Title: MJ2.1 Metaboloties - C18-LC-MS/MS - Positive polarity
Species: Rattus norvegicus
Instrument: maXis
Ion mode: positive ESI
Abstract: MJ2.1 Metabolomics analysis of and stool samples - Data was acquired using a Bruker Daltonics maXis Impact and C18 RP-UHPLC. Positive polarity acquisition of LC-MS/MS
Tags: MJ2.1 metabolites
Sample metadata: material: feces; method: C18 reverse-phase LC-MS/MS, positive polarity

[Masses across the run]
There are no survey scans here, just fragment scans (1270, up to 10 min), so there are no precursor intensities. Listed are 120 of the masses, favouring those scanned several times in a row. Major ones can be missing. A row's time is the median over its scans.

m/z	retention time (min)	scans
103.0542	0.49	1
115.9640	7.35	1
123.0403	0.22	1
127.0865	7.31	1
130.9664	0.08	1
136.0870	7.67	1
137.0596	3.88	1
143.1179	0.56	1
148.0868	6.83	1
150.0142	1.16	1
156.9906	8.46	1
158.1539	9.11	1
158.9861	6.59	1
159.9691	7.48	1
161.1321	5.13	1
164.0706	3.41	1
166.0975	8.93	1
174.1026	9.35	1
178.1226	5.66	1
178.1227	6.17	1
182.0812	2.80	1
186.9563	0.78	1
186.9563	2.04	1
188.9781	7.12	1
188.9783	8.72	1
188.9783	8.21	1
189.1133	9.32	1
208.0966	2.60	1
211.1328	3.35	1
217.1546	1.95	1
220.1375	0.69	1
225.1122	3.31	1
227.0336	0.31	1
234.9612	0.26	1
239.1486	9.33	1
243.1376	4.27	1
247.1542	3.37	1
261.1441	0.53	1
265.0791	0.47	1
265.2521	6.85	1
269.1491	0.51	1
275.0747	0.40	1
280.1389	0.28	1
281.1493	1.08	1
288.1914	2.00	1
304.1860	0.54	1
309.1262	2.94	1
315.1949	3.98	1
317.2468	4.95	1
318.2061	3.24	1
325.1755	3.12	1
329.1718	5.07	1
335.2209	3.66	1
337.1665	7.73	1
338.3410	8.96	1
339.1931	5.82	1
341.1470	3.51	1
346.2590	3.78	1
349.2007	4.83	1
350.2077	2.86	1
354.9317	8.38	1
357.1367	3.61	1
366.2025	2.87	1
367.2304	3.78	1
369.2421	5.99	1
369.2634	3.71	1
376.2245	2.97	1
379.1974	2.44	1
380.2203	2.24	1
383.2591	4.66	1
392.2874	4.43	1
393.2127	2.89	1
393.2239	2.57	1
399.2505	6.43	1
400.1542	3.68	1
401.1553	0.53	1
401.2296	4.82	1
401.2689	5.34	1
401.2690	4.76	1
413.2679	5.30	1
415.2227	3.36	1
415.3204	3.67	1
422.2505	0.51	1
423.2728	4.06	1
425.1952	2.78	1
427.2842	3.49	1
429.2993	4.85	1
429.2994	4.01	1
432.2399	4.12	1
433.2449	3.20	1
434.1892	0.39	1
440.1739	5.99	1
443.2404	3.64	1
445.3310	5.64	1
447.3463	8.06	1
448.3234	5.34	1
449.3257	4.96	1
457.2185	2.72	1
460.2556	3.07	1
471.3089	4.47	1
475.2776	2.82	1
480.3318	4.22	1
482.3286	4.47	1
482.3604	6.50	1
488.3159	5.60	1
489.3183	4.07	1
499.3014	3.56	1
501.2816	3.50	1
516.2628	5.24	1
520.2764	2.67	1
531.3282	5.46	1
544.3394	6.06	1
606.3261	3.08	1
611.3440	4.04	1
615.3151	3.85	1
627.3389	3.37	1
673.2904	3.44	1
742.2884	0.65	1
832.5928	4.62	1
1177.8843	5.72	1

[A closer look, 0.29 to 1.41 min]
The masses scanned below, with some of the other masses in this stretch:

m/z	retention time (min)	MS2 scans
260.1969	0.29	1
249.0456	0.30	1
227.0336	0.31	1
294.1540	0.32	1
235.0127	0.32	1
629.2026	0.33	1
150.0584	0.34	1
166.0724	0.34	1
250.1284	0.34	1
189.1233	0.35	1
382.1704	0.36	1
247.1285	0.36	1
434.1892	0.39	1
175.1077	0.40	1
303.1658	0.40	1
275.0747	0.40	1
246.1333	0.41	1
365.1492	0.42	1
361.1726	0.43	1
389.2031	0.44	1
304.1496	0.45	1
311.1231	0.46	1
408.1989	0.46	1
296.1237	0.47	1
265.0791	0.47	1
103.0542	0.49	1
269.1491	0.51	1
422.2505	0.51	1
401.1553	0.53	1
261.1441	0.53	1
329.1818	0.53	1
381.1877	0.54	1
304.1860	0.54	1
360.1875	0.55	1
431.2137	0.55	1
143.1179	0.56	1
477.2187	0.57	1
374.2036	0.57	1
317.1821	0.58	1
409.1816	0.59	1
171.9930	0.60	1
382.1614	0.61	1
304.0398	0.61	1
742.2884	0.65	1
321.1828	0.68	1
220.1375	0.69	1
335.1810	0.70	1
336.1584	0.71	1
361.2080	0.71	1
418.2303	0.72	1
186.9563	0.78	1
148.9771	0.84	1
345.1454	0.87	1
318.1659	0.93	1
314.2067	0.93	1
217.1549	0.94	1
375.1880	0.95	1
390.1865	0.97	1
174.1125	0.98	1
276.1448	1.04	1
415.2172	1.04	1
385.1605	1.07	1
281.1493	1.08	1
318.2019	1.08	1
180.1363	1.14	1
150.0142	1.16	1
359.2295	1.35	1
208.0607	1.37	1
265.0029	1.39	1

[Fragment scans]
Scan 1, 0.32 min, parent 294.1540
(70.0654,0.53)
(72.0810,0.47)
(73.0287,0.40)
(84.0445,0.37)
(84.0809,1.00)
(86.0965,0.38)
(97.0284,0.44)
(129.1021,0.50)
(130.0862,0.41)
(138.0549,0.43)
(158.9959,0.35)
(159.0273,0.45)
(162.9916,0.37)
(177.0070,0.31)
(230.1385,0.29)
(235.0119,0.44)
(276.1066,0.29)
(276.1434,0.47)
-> Tentative composition C12H24NO7+.
Peaks:
- 70.0654 C4H8N+
- 72.0810 C4H10N+
- 73.0287 C3H5O2+
- 84.0445 C4H6NO+
- 84.0809 C5H10N+
- 86.0965 C5H12N+
- 97.0284 C5H5O2+
- 130.0862 C6H12NO2+ (loss of C6H12O5)
- 138.0549 C7H8NO2+
- 230.1385 C11H20NO4+ (loss of CH2O2 + H2O)
- 276.1434 C12H22NO6+ (loss of H2O)

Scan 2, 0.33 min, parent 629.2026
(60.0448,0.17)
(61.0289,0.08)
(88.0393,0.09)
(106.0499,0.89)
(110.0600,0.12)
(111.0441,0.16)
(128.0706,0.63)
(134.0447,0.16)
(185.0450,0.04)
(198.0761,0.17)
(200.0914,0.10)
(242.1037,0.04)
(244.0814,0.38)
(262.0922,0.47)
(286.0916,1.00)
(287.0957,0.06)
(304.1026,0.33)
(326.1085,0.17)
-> Level 4: C23H37N2O18+.
Peaks:
- 60.0448 C2H6NO+
- 61.0289 C2H5O2+
- 88.0393 C3H6NO2+
- 106.0499 C3H8NO3+
- 110.0600 C6H8NO+
- 111.0441 C6H7O2+
- 128.0706 C6H10NO2+
- 134.0447 C4H8NO4+
- 198.0761 C9H12NO4+
- 200.0914 C9H14NO4+
- 242.1037 C11H16NO5+
- 244.0814 C10H14NO6+
- 262.0922 C10H16NO7+
- 286.0916 C12H16NO7+
- 304.1026 C12H18NO8+
- 326.1085 C11H20NO10+

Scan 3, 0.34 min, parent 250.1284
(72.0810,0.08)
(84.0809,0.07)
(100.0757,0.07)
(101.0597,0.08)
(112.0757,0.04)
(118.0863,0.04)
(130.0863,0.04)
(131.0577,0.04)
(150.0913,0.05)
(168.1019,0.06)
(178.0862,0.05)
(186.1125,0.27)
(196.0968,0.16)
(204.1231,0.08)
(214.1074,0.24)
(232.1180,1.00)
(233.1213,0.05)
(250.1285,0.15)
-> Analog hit: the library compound | CC(CO)NC(C=O)C(O)C(O)C(O)CO | [M+H]+ | delta +12.0000 | +C. (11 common, 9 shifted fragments) Likely C10H19NO6, observed as [M+H]+. The formula is firmer than the structure.
Peaks:
- 84.0809 C5H10N+ (loss of C5H10O6)
- 100.0757 C5H10NO+ (loss of C5H10O5)
- 112.0757 C6H10NO+ (loss of C4H10O5)
- 118.0863 C5H12NO2+ (loss of C5H8O4)
- 130.0863 C6H12NO2+ (loss of C4H8O4)
- 150.0913 C9H12NO+
- 168.1019 C9H14NO2+
- 178.0862 C10H12NO2+
- 186.1125 C9H16NO3+ (loss of CH2O2 + H2O)
- 196.0968 C10H14NO3+ (loss of 3 H2O)
- 214.1074 C10H16NO4+ (loss of 2 H2O)
- 232.1180 C10H18NO5+ (loss of H2O)
- 250.1285 C10H20NO6+ (precursor)

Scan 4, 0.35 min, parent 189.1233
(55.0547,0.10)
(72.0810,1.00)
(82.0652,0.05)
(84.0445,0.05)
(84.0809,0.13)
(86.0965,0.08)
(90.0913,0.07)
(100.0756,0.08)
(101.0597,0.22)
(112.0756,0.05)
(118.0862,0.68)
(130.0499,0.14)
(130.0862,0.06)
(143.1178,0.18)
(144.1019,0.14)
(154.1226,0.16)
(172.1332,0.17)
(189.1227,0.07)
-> Ion C8H17N2O3+, likely [M+H]+ of C8H16N2O3; structure open.
Peaks:
- 55.0547 C4H7+ (loss of C4H10N2O3)
- 72.0810 C4H10N+ (loss of C4H7NO3)
- 82.0652 C5H8N+ (loss of C3H9NO3)
- 84.0445 C4H6NO+ (loss of C4H11NO2)
- 84.0809 C5H10N+ (loss of C3H7NO3)
- 86.0965 C5H12N+ (loss of C3H5NO3)
- 90.0913 C4H12NO+ (loss of C4H5NO2)
- 100.0756 C5H10NO+ (loss of C3H7NO2)
- 101.0597 C5H9O2+ (loss of C3H8N2O)
- 112.0756 C6H10NO+ (loss of C2H7NO2)
- 118.0862 C5H12NO2+ (loss of C3H5NO)
- 130.0499 C5H8NO3+ (loss of C3H9N)
- 130.0862 C6H12NO2+ (loss of C2H5NO)
- 143.1178 C7H15N2O+ (loss of CH2O2)
- 144.1019 C7H14NO2+ (loss of CH3NO)
- 189.1227 C8H17N2O3+ (precursor)

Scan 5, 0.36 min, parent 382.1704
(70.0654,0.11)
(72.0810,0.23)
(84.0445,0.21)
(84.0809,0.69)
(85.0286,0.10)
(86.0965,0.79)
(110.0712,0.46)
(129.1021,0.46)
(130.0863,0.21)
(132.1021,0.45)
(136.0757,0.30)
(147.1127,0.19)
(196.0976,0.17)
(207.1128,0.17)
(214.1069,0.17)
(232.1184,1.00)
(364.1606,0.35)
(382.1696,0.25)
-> Ion C15H28NO10+, likely [M+H]+ of C15H27NO10; structure open. Likely class: Carboxylic acids and derivatives.
Peaks:
- 70.0654 C4H8N+
- 72.0810 C4H10N+
- 84.0445 C4H6NO+
- 84.0809 C5H10N+
- 85.0286 C4H5O2+
- 86.0965 C5H12N+
- 130.0863 C6H12NO2+
- 132.1021 C6H14NO2+
- 136.0757 C8H10NO+
- 196.0976 C10H14NO3+
- 214.1069 C10H16NO4+ (loss of C5H12O6)
- 232.1184 C10H18NO5+ (loss of C5H10O5)
- 364.1606 C15H26NO9+ (loss of H2O)
- 382.1696 C15H28NO10+ (precursor)

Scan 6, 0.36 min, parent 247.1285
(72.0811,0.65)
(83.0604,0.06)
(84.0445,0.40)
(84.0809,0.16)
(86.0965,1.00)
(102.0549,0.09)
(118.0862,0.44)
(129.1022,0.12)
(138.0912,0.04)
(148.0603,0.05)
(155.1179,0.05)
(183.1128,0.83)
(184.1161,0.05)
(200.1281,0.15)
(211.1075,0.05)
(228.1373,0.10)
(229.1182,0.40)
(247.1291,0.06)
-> Ion C10H19N2O5+, likely [M+H]+ of C10H18N2O5; structure open. Likely class: Carboxylic acids and derivatives.
Peaks:
- 72.0811 C4H10N+ (loss of C6H9NO5)
- 83.0604 C4H7N2+ (loss of C6H12O5)
- 84.0445 C4H6NO+ (loss of C6H13NO4)
- 84.0809 C5H10N+ (loss of C5H9NO5)
- 86.0965 C5H12N+ (loss of C5H7NO5)
- 102.0549 C4H8NO2+ (loss of C6H11NO3)
- 118.0862 C5H12NO2+ (loss of C5H7NO3)
- 129.1022 C6H13N2O+ (loss of C4H6O4)
- 138.0912 C8H12NO+ (loss of C2H7NO4)
- 148.0603 C5H10NO4+ (loss of C5H9NO)
- 155.1179 C8H15N2O+ (loss of C2H4O4)
- 183.1128 C9H15N2O2+ (loss of CH2O2 + H2O)
- 211.1075 C10H15N2O3+ (loss of 2 H2O)
- 229.1182 C10H17N2O4+ (loss of H2O)
- 247.1291 C10H19N2O5+ (precursor)
Candidates for C10H18N2O5 [M+H]+, with the chance of each:
- H-glu-val-oh, CC(C)C(NC(=O)C(N)CCC(=O)O)C(=O)O (49%)
- gamma-glutamylvaline, CC(C)C(NC(=O)CCC(N)C(=O)O)C(=O)O (9%)
- something else (42%)

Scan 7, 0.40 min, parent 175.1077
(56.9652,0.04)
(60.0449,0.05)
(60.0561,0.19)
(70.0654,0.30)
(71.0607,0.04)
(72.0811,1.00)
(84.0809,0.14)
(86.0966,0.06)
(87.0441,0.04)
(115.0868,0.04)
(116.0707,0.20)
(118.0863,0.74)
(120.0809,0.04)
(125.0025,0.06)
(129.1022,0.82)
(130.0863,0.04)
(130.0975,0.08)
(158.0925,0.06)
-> Level 2: Gly-Val | C7H14N2O3 | [M+H]+ | CC(C)C(NC(=O)CN)C(=O)O.
Peaks:
- 70.0654 C4H8N+ (loss of C3H7NO3)
- 72.0811 C4H10N+ valine immonium
- 84.0809 C5H10N+ (loss of C2H5NO3)
- 86.0966 C5H12N+ (loss of C2H3NO3)
- 87.0441 C4H7O2+ (loss of C3H8N2O)
- 115.0868 C5H11N2O+ (loss of C2H4O2)
- 116.0707 C5H10NO2+ from *NC(C(=O)O)C(C)C
- 118.0863 C5H12NO2+ from *NC(C(=O)O)C(C)C
- 129.1022 C6H13N2O+ (loss of CH2O2)
- 130.0863 C6H12NO2+ (loss of CH3NO)

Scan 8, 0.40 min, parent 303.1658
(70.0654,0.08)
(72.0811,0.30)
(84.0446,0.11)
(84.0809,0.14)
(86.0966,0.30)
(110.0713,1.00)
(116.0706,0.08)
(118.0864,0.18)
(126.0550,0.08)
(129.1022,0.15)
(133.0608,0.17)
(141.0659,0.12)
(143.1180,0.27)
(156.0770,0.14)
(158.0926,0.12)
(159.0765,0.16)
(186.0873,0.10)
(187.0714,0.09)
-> Ion C12H23N4O5+, likely [M+H]+ of C12H22N4O5; structure open.
Peaks:
- 70.0654 C4H8N+
- 72.0811 C4H10N+
- 84.0446 C4H6NO+
- 84.0809 C5H10N+
- 86.0966 C5H12N+
- 110.0713 C5H8N3+ (loss of C7H15NO5)
- 116.0706 C5H10NO2+ (loss of C7H13N3O3)
- 118.0864 C5H12NO2+ (loss of C7H11N3O3)
- 126.0550 C6H8NO2+ (loss of C6H15N3O3)
- 129.1022 C6H13N2O+ (loss of C6H10N2O4)
- 133.0608 C4H9N2O3+ (loss of C8H14N2O2)
- 141.0659 C6H9N2O2+ (loss of C6H14N2O3)
- 143.1180 C7H15N2O+ (loss of C5H8N2O4)
- 156.0770 C6H10N3O2+ (loss of C6H13NO3)
- 158.0926 C6H12N3O2+ (loss of C6H11NO3)
- 159.0765 C6H11N2O3+ (loss of C6H12N2O2)
- 186.0873 C7H12N3O3+ (loss of C5H11NO2)
- 187.0714 C7H11N2O4+ (loss of C5H12N2O)

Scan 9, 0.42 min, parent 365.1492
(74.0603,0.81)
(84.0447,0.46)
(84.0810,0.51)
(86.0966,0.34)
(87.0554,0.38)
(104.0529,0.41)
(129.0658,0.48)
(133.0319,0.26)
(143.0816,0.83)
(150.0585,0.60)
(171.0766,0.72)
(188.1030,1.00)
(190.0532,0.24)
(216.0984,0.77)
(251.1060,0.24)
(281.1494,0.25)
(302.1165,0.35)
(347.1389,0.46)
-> Ion C13H25N4O6S+, likely [M+H]+ of C13H24N4O6S; structure open.
Peaks:
- 74.0603 C3H8NO+
- 84.0447 C4H6NO+
- 84.0810 C5H10N+
- 86.0966 C5H12N+
- 87.0554 C3H7N2O+
- 104.0529 C4H10NS+
- 129.0658 C5H9N2O2+
- 133.0319 C5H9O2S+
- 143.0816 C6H11N2O2+
- 150.0585 C5H12NO2S+
- 171.0766 C7H11N2O3+ (loss of C6H14N2O3S)
- 188.1030 C7H14N3O3+ (loss of C6H11NO3S)
- 190.0532 C7H12NO3S+ (loss of C6H13N3O3)
- 216.0984 C8H14N3O4+ (loss of C5H11NO2S)
- 251.1060 C9H19N2O4S+ (loss of C4H6N2O2)
- 302.1165 C12H20N3O4S+ (loss of CH5NO2)
- 347.1389 C13H23N4O5S+ (loss of H2O)
Candidates for C13H24N4O6S [M+H]+, with the chance of each:
- Asn-Thr-Met, CSCCC(NC(=O)C(NC(=O)C(N)CC(N)=O)C(C)O)C(=O)O (48%)
- something else (52%)

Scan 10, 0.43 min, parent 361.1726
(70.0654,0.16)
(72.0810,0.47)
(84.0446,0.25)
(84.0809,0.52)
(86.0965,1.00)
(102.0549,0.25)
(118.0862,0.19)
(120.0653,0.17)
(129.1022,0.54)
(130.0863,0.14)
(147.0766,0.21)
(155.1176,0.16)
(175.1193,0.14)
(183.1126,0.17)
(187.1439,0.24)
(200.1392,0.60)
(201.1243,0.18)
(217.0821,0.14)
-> Ion C14H25N4O7+, likely [M+H]+ of C14H24N4O7; structure open.
Peaks:
- 70.0654 C4H8N+
- 72.0810 C4H10N+
- 84.0446 C4H6NO+
- 84.0809 C5H10N+
- 86.0965 C5H12N+
- 102.0549 C4H8NO2+
- 118.0862 C5H12NO2+
- 120.0653 C4H10NO3+
- 129.1022 C6H13N2O+
- 130.0863 C6H12NO2+
- 147.0766 C5H11N2O3+
- 155.1176 C8H15N2O+
- 175.1193 C6H15N4O2+ (loss of C8H10O5)
- 183.1126 C9H15N2O2+ (loss of C5H10N2O5)
- 187.1439 C9H19N2O2+ (loss of C5H6N2O5)
- 200.1392 C9H18N3O2+ (loss of C5H7NO5)
- 201.1243 C9H17N2O3+ (loss of C5H8N2O4)
- 217.0821 C8H13N2O5+ (loss of C6H12N2O2)

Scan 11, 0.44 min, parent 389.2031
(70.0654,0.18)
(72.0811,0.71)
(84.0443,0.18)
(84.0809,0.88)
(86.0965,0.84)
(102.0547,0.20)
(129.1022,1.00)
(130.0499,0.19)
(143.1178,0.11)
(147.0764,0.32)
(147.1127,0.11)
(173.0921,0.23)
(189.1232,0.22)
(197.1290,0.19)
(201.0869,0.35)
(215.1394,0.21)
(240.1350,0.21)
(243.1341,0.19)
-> Tentative composition C16H29N4O7+. Another ion of the same compound would help confirm this.
Peaks:
- 70.0654 C4H8N+
- 72.0811 C4H10N+
- 84.0443 C4H6NO+
- 84.0809 C5H10N+
- 86.0965 C5H12N+
- 102.0547 C4H8NO2+
- 129.1022 C6H13N2O+
- 130.0499 C5H8NO3+
- 143.1178 C7H15N2O+
- 147.0764 C5H11N2O3+
- 147.1127 C6H15N2O2+
- 173.0921 C7H13N2O3+
- 189.1232 C8H17N2O3+
- 197.1290 C10H17N2O2+ (loss of C6H12N2O5)
- 201.0869 C8H13N2O4+ (loss of C8H16N2O3)
- 215.1394 C10H19N2O3+ (loss of C6H10N2O4)
- 240.1350 C11H18N3O3+ (loss of C5H11NO4)
- 243.1341 C11H19N2O4+ (loss of C5H10N2O3)

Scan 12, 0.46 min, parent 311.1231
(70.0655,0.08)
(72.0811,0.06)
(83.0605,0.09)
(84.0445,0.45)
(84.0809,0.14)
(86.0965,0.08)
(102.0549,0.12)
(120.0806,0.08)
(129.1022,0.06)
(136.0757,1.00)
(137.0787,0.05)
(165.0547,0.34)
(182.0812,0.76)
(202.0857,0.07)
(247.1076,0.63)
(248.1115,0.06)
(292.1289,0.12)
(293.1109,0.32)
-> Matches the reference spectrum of alpha-Glutamyl-Tyrosine. Formula C14H18N2O6, ion [M+H]+, structure OC(=O)CCC(N)C(=O)NC(Cc1ccc(O)cc1)C(=O)O.
Peaks:
- 83.0605 C4H7N2+
- 84.0445 C4H6NO+
- 84.0809 C5H10N+
- 86.0965 C5H12N+
- 102.0549 C4H8NO2+ from *C(N)CCC(=O)O
- 120.0806 C8H10N+ phenylalanine immonium
- 129.1022 C6H13N2O+ (loss of C8H6O5)
- 136.0757 C8H10NO+ tyrosine immonium
- 165.0547 C9H9O3+ from *C(Cc1ccc(O)cc1)C(=O)O
- 182.0812 C9H12NO3+ from *NC(Cc1ccc(O)cc1)C(=O)O
- 202.0857 C12H12NO2+ (loss of C2H7NO4)
- 247.1076 C13H15N2O3+ (loss of CH2O2 + H2O)

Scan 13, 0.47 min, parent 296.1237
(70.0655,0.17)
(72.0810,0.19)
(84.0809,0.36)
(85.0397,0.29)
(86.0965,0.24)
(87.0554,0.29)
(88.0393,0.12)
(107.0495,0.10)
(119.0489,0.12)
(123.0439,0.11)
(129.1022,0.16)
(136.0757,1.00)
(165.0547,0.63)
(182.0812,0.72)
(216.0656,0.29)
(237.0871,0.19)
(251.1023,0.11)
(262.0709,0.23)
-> Likely Asparaginyl-Tyrosine, NC(=O)CC(N)C(=O)NC(Cc1ccc(O)cc1)C(=O)O or a close isomer (C13H17N3O5, [M+H]+).
Peaks:
- 70.0655 C4H8N+
- 72.0810 C4H10N+
- 84.0809 C5H10N+
- 85.0397 C3H5N2O+
- 86.0965 C5H12N+
- 87.0554 C3H7N2O+
- 88.0393 C3H6NO2+
- 107.0495 C7H7O+ (loss of C6H11N3O4)
- 119.0489 C8H7O+ (loss of C5H11N3O4)
- 123.0439 C7H7O2+ (loss of C6H11N3O3)
- 129.1022 C6H13N2O+ (loss of C7H5NO4)
- 136.0757 C8H10NO+ (loss of C5H8N2O4)
- 165.0547 C9H9O3+ (loss of C4H9N3O2)
- 182.0812 C9H12NO3+ (loss of C4H6N2O2)
- 216.0656 C12H10NO3+
- 237.0871 C11H13N2O4+ (loss of C2H5NO)
- 251.1023 C12H15N2O4+ (loss of CH3NO)

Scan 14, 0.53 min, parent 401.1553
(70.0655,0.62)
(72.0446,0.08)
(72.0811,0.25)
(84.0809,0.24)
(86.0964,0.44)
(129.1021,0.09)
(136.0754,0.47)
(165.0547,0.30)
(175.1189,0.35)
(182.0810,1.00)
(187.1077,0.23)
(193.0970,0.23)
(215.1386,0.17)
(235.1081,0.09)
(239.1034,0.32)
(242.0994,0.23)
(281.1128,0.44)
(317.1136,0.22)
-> Ion C17H25N2O9+, likely [M+H]+ of C17H24N2O9; structure open.
Peaks:
- 70.0655 C4H8N+
- 72.0446 C3H6NO+
- 72.0811 C4H10N+
- 84.0809 C5H10N+
- 86.0964 C5H12N+
- 129.1021 C6H13N2O+
- 136.0754 C8H10NO+
- 165.0547 C9H9O3+
- 182.0810 C9H12NO3+
- 187.1077 C8H15N2O3+
- 193.0970 C10H13N2O2+
- 215.1386 C10H19N2O3+ (loss of C7H6O6)
- 235.1081 C12H15N2O3+ (loss of C5H10O6)
- 239.1034 C11H15N2O4+ (loss of C6H10O5)
- 281.1128 C13H17N2O5+ (loss of C4H8O4)
- 317.1136 C16H17N2O5+

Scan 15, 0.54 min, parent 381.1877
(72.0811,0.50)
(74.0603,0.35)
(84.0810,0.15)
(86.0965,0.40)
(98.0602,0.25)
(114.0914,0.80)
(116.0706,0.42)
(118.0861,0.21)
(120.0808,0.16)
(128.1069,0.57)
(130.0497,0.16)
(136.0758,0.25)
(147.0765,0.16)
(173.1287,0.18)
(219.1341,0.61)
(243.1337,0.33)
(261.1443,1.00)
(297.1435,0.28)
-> Ion C15H29N2O9+, likely [M+H]+ of C15H28N2O9; structure open.
Peaks:
- 72.0811 C4H10N+
- 74.0603 C3H8NO+
- 84.0810 C5H10N+
- 86.0965 C5H12N+
- 98.0602 C5H8NO+
- 114.0914 C6H12NO+
- 116.0706 C5H10NO2+
- 118.0861 C5H12NO2+
- 120.0808 C8H10N+
- 128.1069 C7H14NO+
- 130.0497 C5H8NO3+
- 136.0758 C8H10NO+
- 147.0765 C5H11N2O3+
- 173.1287 C8H17N2O2+
- 219.1341 C9H19N2O4+ (loss of C6H10O5)
- 243.1337 C11H19N2O4+ (loss of C4H10O5)
- 261.1443 C11H21N2O5+ (loss of C4H8O4)
- 297.1435 C14H21N2O5+

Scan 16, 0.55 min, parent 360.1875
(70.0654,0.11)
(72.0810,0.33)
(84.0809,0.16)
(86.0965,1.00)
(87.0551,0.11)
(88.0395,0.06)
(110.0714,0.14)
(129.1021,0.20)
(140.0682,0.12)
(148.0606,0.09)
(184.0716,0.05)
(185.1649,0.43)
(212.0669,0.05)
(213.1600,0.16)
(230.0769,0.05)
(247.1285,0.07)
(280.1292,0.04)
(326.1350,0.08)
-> [M+H]+ of C14H25N5O6; a weak lead is Asn-Asn-Ile, CCC(C)C(NC(=O)C(CC(N)=O)NC(=O)C(N)CC(N)=O)C(=O)O or something close to it.
Peaks:
- 70.0654 C4H8N+
- 72.0810 C4H10N+
- 84.0809 C5H10N+
- 86.0965 C5H12N+
- 87.0551 C3H7N2O+
- 88.0395 C3H6NO2+
- 110.0714 C5H8N3+
- 129.1021 C6H13N2O+
- 148.0606 C5H10NO4+
- 184.0716 C7H10N3O3+ (loss of C7H16N2O3)
- 185.1649 C10H21N2O+ (loss of C4H5N3O5)
- 212.0669 C8H10N3O4+ (loss of C6H16N2O2)
- 213.1600 C11H21N2O2+ (loss of C3H5N3O4)
- 230.0769 C8H12N3O5+ (loss of C6H14N2O)
- 247.1285 C10H19N2O5+ (loss of C4H7N3O)
- 280.1292 C13H18N3O4+
Candidates for C14H25N5O6 [M+H]+, with the chance of each:
- Asn-Asn-Ile, CCC(C)C(NC(=O)C(CC(N)=O)NC(=O)C(N)CC(N)=O)C(=O)O (21%)
- Asn-Asn-Leu, CC(C)CC(NC(=O)C(CC(N)=O)NC(=O)C(N)CC(N)=O)C(=O)O (6%)
- something else (73%)

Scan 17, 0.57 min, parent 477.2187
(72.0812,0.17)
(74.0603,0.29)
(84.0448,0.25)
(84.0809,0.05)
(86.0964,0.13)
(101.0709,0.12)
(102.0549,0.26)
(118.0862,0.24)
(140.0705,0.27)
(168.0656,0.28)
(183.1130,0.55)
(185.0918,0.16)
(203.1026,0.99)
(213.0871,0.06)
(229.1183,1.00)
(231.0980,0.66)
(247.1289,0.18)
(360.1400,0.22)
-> Ion C19H33N4O10+, likely [M+H]+ of C19H32N4O10; structure open.
Peaks:
- 72.0812 C4H10N+
- 74.0603 C3H8NO+
- 84.0448 C4H6NO+
- 84.0809 C5H10N+
- 86.0964 C5H12N+
- 101.0709 C4H9N2O+
- 102.0549 C4H8NO2+
- 118.0862 C5H12NO2+
- 140.0705 C7H10NO2+
- 168.0656 C8H10NO3+
- 183.1130 C9H15N2O2+
- 185.0918 C8H13N2O3+
- 203.1026 C8H15N2O4+
- 213.0871 C9H13N2O4+
- 229.1183 C10H17N2O4+
- 231.0980 C9H15N2O5+
- 247.1289 C10H19N2O5+
- 360.1400 C14H22N3O8+ (loss of C5H11NO2)
Candidates for C19H32N4O10 [M+H]+, with the chance of each:
- CC(C)C(NC(=O)C(CCC(=O)O)NC(=O)C(CCC(=O)O)NC(=O)C(N)C(C)O)C(=O)O (in silico) (16%)
- something else (84%)

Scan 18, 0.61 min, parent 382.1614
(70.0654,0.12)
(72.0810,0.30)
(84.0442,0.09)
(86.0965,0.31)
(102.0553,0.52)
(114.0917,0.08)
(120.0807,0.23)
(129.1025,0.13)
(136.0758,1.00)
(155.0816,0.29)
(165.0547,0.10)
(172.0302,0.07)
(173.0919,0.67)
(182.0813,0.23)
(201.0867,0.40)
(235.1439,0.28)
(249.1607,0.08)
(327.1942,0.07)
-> [M+H]+ of C17H23N3O7; a weak lead is Ala-Glu-Tyr, CC(N)C(=O)NC(CCC(=O)O)C(=O)NC(Cc1ccc(O)cc1)C(=O)O or something close to it.
Peaks:
- 70.0654 C4H8N+
- 72.0810 C4H10N+
- 84.0442 C4H6NO+
- 86.0965 C5H12N+
- 102.0553 C4H8NO2+
- 114.0917 C6H12NO+
- 120.0807 C8H10N+
- 129.1025 C6H13N2O+
- 136.0758 C8H10NO+
- 155.0816 C7H11N2O2+
- 165.0547 C9H9O3+
- 173.0919 C7H13N2O3+
- 182.0813 C9H12NO3+
- 201.0867 C8H13N2O4+ (loss of C9H11NO3)
- 235.1439 C13H19N2O2+ (loss of C4H5NO5)
- 249.1607 C14H21N2O2+ (loss of C3H3NO5)
Candidates for C17H23N3O7 [M+H]+, with the chance of each:
- Ala-Glu-Tyr, CC(N)C(=O)NC(CCC(=O)O)C(=O)NC(Cc1ccc(O)cc1)C(=O)O (11%)
- something else (89%)

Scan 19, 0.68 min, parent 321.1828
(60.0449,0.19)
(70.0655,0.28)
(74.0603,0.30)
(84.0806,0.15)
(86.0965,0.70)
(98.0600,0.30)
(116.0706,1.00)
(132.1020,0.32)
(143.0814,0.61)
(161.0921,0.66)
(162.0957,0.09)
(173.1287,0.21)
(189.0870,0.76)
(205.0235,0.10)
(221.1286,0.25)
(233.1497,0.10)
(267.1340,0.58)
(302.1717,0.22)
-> Possibly a dimer of the ion at 161.0921. By mass alone: 161.0921 C6H13N2O3+, 143.0814 C6H11N2O2+, 116.0706 C5H10NO2+, 86.0965 C5H12N+, 84.0806 C5H10N+, 74.0603 C3H8NO+, 70.0655 C4H8N+, 60.0449 C2H6NO+. Often a marker: 86.0965 (leucine or isoleucine immonium), 70.0655 (proline immonium); isomers are possible. Formula: undetermined. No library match.

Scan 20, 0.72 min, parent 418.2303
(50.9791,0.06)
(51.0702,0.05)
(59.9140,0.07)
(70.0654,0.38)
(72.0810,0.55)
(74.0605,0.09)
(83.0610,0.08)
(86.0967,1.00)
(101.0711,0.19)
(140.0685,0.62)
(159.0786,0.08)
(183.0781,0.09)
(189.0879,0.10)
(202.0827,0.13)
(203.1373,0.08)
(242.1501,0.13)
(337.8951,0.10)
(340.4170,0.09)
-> By mass alone: 101.0711 C4H9N2O+, 86.0967 C5H12N+, 83.0610 C4H7N2+, 74.0605 C3H8NO+, 72.0810 C4H10N+, 70.0654 C4H8N+. Often a marker: 86.0967 (leucine or isoleucine immonium), 70.0654 (proline immonium); isomers are possible. Formula: undetermined. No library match.

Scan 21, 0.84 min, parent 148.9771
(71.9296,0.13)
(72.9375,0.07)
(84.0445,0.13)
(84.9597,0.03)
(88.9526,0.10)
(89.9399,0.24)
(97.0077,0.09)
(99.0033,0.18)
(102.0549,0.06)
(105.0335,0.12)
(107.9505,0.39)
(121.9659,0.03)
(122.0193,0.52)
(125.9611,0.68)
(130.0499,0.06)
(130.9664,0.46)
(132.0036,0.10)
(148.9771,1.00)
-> Likely iron adduct ion: FeC2H7NO3+.

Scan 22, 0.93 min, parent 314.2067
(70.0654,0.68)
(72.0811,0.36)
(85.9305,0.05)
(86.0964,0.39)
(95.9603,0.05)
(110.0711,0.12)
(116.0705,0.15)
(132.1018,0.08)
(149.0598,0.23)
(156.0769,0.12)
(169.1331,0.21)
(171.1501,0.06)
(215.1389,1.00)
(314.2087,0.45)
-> Ion C15H28N3O4+, likely [M+H]+ of C15H27N3O4; structure open.
Peaks:
- 70.0654 C4H8N+
- 72.0811 C4H10N+
- 86.0964 C5H12N+
- 110.0711 C5H8N3+
- 116.0705 C5H10NO2+ (loss of C10H18N2O2)
- 132.1018 C6H14NO2+ (loss of C9H14N2O2)
- 149.0598 C9H9O2+
- 156.0769 C6H10N3O2+ (loss of C9H18O2)
- 169.1331 C9H17N2O+ (loss of C6H11NO3)
- 171.1501 C9H19N2O+ (loss of C6H9NO3)
- 215.1389 C10H19N2O3+ (loss of C5H9NO)
- 314.2087 C15H28N3O4+ (precursor)
Candidates for C15H27N3O4 [M+H]+, with the chance of each:
- Val-Pro-Val, CC(C)C(N)C(=O)N1CCCC1C(=O)NC(C(=O)O)C(C)C (22%)
- Pro-Val-Val, CC(C)C(NC(=O)C(NC(=O)C1CCCN1)C(C)C)C(=O)O (8%)
- Val-Val-Pro, CC(C)C(N)C(=O)NC(C(=O)N1CCCC1C(=O)O)C(C)C (6%)
- something else (64%)

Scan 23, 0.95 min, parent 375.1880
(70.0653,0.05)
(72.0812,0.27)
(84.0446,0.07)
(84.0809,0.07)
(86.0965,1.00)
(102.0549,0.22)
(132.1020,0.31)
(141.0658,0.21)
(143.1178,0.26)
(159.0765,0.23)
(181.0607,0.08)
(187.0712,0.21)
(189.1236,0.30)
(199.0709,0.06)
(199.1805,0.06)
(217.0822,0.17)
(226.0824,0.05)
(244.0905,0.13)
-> Ion C15H27N4O7+, likely [M+H]+ of C15H26N4O7; structure open. Likely class: Polypeptides.
Peaks:
- 70.0653 C4H8N+
- 72.0812 C4H10N+
- 84.0446 C4H6NO+
- 84.0809 C5H10N+
- 86.0965 C5H12N+
- 102.0549 C4H8NO2+
- 132.1020 C6H14NO2+
- 141.0658 C6H9N2O2+
- 143.1178 C7H15N2O+
- 159.0765 C6H11N2O3+
- 181.0607 C8H9N2O3+ (loss of C7H18N2O4)
- 187.0712 C7H11N2O4+ (loss of C8H16N2O3)
- 189.1236 C8H17N2O3+ (loss of C7H10N2O4)
- 199.0709 C8H11N2O4+ (loss of C7H16N2O3)
- 199.1805 C11H23N2O+ (loss of C4H4N2O6)
- 217.0822 C8H13N2O5+ (loss of C7H14N2O2)
- 226.0824 C9H12N3O4+ (loss of C6H15NO3)

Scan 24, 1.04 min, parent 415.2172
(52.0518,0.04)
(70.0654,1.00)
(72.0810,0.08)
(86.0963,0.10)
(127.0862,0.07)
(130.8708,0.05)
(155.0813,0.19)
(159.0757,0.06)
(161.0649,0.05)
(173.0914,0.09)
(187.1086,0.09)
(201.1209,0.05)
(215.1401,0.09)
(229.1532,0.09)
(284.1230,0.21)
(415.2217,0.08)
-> Ion C18H31N4O7+, likely [M+H]+ of C18H30N4O7; structure open. Likely class: Polypeptides.
Peaks:
- 70.0654 C4H8N+
- 72.0810 C4H10N+
- 86.0963 C5H12N+
- 127.0862 C6H11N2O+
- 155.0813 C7H11N2O2+
- 159.0757 C6H11N2O3+
- 173.0914 C7H13N2O3+
- 187.1086 C8H15N2O3+
- 215.1401 C10H19N2O3+
- 284.1230 C12H18N3O5+ (loss of C6H13NO2)
- 415.2217 C18H31N4O7+ (precursor)
Candidates for C18H30N4O7 [M+H]+, with the chance of each:
- CC(C)CC(NC(=O)C(CCC(=O)O)NC(=O)CNC(=O)C1CCCN1)C(=O)O (in silico) (11%)
- CCC(C)C(NC(=O)C(CCC(=O)O)NC(=O)CNC(=O)C1CCCN1)C(=O)O (in silico) (8%)
- something else (81%)

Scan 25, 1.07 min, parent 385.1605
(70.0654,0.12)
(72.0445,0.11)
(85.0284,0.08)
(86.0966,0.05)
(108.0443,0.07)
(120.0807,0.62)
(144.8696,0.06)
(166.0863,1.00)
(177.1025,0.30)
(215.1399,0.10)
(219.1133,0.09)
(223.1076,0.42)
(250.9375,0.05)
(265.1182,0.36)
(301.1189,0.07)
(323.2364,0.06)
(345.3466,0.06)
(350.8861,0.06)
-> Ion C17H25N2O8+, likely [M+H]+ of C17H24N2O8; structure open.
Peaks:
- 70.0654 C4H8N+
- 72.0445 C3H6NO+
- 85.0284 C4H5O2+
- 86.0966 C5H12N+
- 108.0443 C6H6NO+
- 120.0807 C8H10N+
- 166.0863 C9H12NO2+
- 177.1025 C10H13N2O+
- 215.1399 C10H19N2O3+ (loss of C7H6O5)
- 219.1133 C12H15N2O2+ (loss of C5H10O6)
- 223.1076 C11H15N2O3+ (loss of C6H10O5)
- 265.1182 C13H17N2O4+ (loss of C4H8O4)
- 301.1189 C16H17N2O4+
Candidates for C17H24N2O8 [M+H]+, with the chance of each:
- O=C(CNC1OC(CO)C(O)C(O)C1O)NC(Cc1ccccc1)C(=O)O (in silico) (17%)
- something else (83%)

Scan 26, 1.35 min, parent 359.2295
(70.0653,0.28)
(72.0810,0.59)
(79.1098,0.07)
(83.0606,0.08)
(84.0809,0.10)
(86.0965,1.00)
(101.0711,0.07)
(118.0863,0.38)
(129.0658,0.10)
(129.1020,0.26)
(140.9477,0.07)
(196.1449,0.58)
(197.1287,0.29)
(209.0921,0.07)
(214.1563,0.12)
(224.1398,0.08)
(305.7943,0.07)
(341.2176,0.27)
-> Ion C16H31N4O5+, likely [M+H]+ of C16H30N4O5; structure open.
Peaks:
- 70.0653 C4H8N+
- 72.0810 C4H10N+
- 83.0606 C4H7N2+
- 84.0809 C5H10N+
- 86.0965 C5H12N+
- 101.0711 C4H9N2O+
- 118.0863 C5H12NO2+
- 129.0658 C5H9N2O2+
- 129.1020 C6H13N2O+
- 196.1449 C10H18N3O+ (loss of C6H13NO4)
- 197.1287 C10H17N2O2+ (loss of C6H14N2O3)
- 224.1398 C11H18N3O2+ (loss of C5H13NO3)
- 341.2176 C16H29N4O4+ (loss of H2O)
Candidates for C16H30N4O5 [M+H]+, with the chance of each:
- Gln-Leu-Val, CC(C)CC(NC(=O)C(N)CCC(N)=O)C(=O)NC(C(=O)O)C(C)C (12%)
- Gln-Ile-Val, CCC(C)C(NC(=O)C(N)CCC(N)=O)C(=O)NC(C(=O)O)C(C)C (8%)
- something else (80%)

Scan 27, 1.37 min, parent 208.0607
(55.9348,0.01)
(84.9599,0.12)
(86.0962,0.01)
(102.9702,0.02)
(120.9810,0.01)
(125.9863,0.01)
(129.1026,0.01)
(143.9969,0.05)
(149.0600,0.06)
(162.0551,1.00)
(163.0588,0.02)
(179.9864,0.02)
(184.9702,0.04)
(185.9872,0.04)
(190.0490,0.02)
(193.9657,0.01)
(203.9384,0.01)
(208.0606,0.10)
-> Ion C10H10NO4+, likely [M+H]+ of C10H9NO4; structure open.
Peaks:
- 149.0600 C9H9O2+ (loss of CHNO2)
- 162.0551 C9H8NO2+ (loss of CH2O2)
- 208.0606 C10H10NO4+ (precursor)

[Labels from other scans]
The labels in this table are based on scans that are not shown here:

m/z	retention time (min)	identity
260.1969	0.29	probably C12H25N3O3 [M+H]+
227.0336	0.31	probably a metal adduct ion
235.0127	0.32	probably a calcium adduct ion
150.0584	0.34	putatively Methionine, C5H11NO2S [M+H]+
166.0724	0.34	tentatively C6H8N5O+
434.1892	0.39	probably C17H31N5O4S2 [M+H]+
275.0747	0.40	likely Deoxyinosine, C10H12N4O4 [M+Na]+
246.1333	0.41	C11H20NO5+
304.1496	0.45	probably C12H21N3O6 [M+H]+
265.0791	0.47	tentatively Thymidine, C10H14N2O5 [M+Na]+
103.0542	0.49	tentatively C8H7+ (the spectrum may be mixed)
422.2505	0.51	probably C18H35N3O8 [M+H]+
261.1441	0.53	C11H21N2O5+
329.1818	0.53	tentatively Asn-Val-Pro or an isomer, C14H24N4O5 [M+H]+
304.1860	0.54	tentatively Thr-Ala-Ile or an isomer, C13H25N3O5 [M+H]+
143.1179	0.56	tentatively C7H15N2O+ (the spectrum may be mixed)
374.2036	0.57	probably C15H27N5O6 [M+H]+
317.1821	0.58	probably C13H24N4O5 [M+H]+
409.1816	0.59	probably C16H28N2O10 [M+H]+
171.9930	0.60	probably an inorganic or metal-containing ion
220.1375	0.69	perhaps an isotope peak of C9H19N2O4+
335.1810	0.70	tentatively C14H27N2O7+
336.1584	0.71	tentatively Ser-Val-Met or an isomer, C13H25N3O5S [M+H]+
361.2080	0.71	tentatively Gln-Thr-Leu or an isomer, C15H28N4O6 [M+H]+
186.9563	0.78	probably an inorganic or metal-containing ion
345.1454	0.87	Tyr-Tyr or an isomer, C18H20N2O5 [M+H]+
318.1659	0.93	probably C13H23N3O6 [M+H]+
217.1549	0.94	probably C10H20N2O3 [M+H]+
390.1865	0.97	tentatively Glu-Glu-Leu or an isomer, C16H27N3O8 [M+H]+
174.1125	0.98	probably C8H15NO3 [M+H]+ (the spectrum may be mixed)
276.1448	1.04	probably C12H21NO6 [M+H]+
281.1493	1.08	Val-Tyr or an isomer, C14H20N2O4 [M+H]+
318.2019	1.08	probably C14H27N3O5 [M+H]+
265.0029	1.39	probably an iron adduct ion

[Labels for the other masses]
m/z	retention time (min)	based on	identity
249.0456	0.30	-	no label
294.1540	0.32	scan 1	tentatively C12H24NO7+
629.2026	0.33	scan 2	C23H37N2O18+
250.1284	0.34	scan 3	probably C10H19NO6 [M+H]+
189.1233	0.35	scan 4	probably C8H16N2O3 [M+H]+
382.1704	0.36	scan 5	probably C15H27NO10 [M+H]+
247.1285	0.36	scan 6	probably C10H18N2O5 [M+H]+
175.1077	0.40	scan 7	putatively Gly-Val, C7H14N2O3 [M+H]+
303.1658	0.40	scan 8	probably C12H22N4O5 [M+H]+
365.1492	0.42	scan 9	probably C13H24N4O6S [M+H]+
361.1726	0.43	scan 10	probably C14H24N4O7 [M+H]+
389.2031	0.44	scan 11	tentatively C16H29N4O7+
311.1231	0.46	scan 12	putatively alpha-Glutamyl-Tyrosine, C14H18N2O6 [M+H]+
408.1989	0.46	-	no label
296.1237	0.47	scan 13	likely Asparaginyl-Tyrosine or an isomer, C13H17N3O5 [M+H]+
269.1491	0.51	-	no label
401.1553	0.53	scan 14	probably C17H24N2O9 [M+H]+
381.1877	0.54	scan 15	probably C15H28N2O9 [M+H]+
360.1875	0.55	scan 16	tentatively Asn-Asn-Ile or an isomer, C14H25N5O6 [M+H]+
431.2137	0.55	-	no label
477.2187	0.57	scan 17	probably C19H32N4O10 [M+H]+
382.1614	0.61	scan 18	tentatively Ala-Glu-Tyr or an isomer, C17H23N3O7 [M+H]+
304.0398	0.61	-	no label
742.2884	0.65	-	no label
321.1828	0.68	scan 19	no label
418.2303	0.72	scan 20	no label
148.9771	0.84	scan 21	probably an iron adduct ion
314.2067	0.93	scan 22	probably C15H27N3O4 [M+H]+
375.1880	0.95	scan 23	probably C15H26N4O7 [M+H]+
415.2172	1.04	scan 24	probably C18H30N4O7 [M+H]+
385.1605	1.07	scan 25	probably C17H24N2O8 [M+H]+
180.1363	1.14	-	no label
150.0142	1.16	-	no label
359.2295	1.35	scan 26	probably C16H30N4O5 [M+H]+
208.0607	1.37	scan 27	probably C10H9NO4 [M+H]+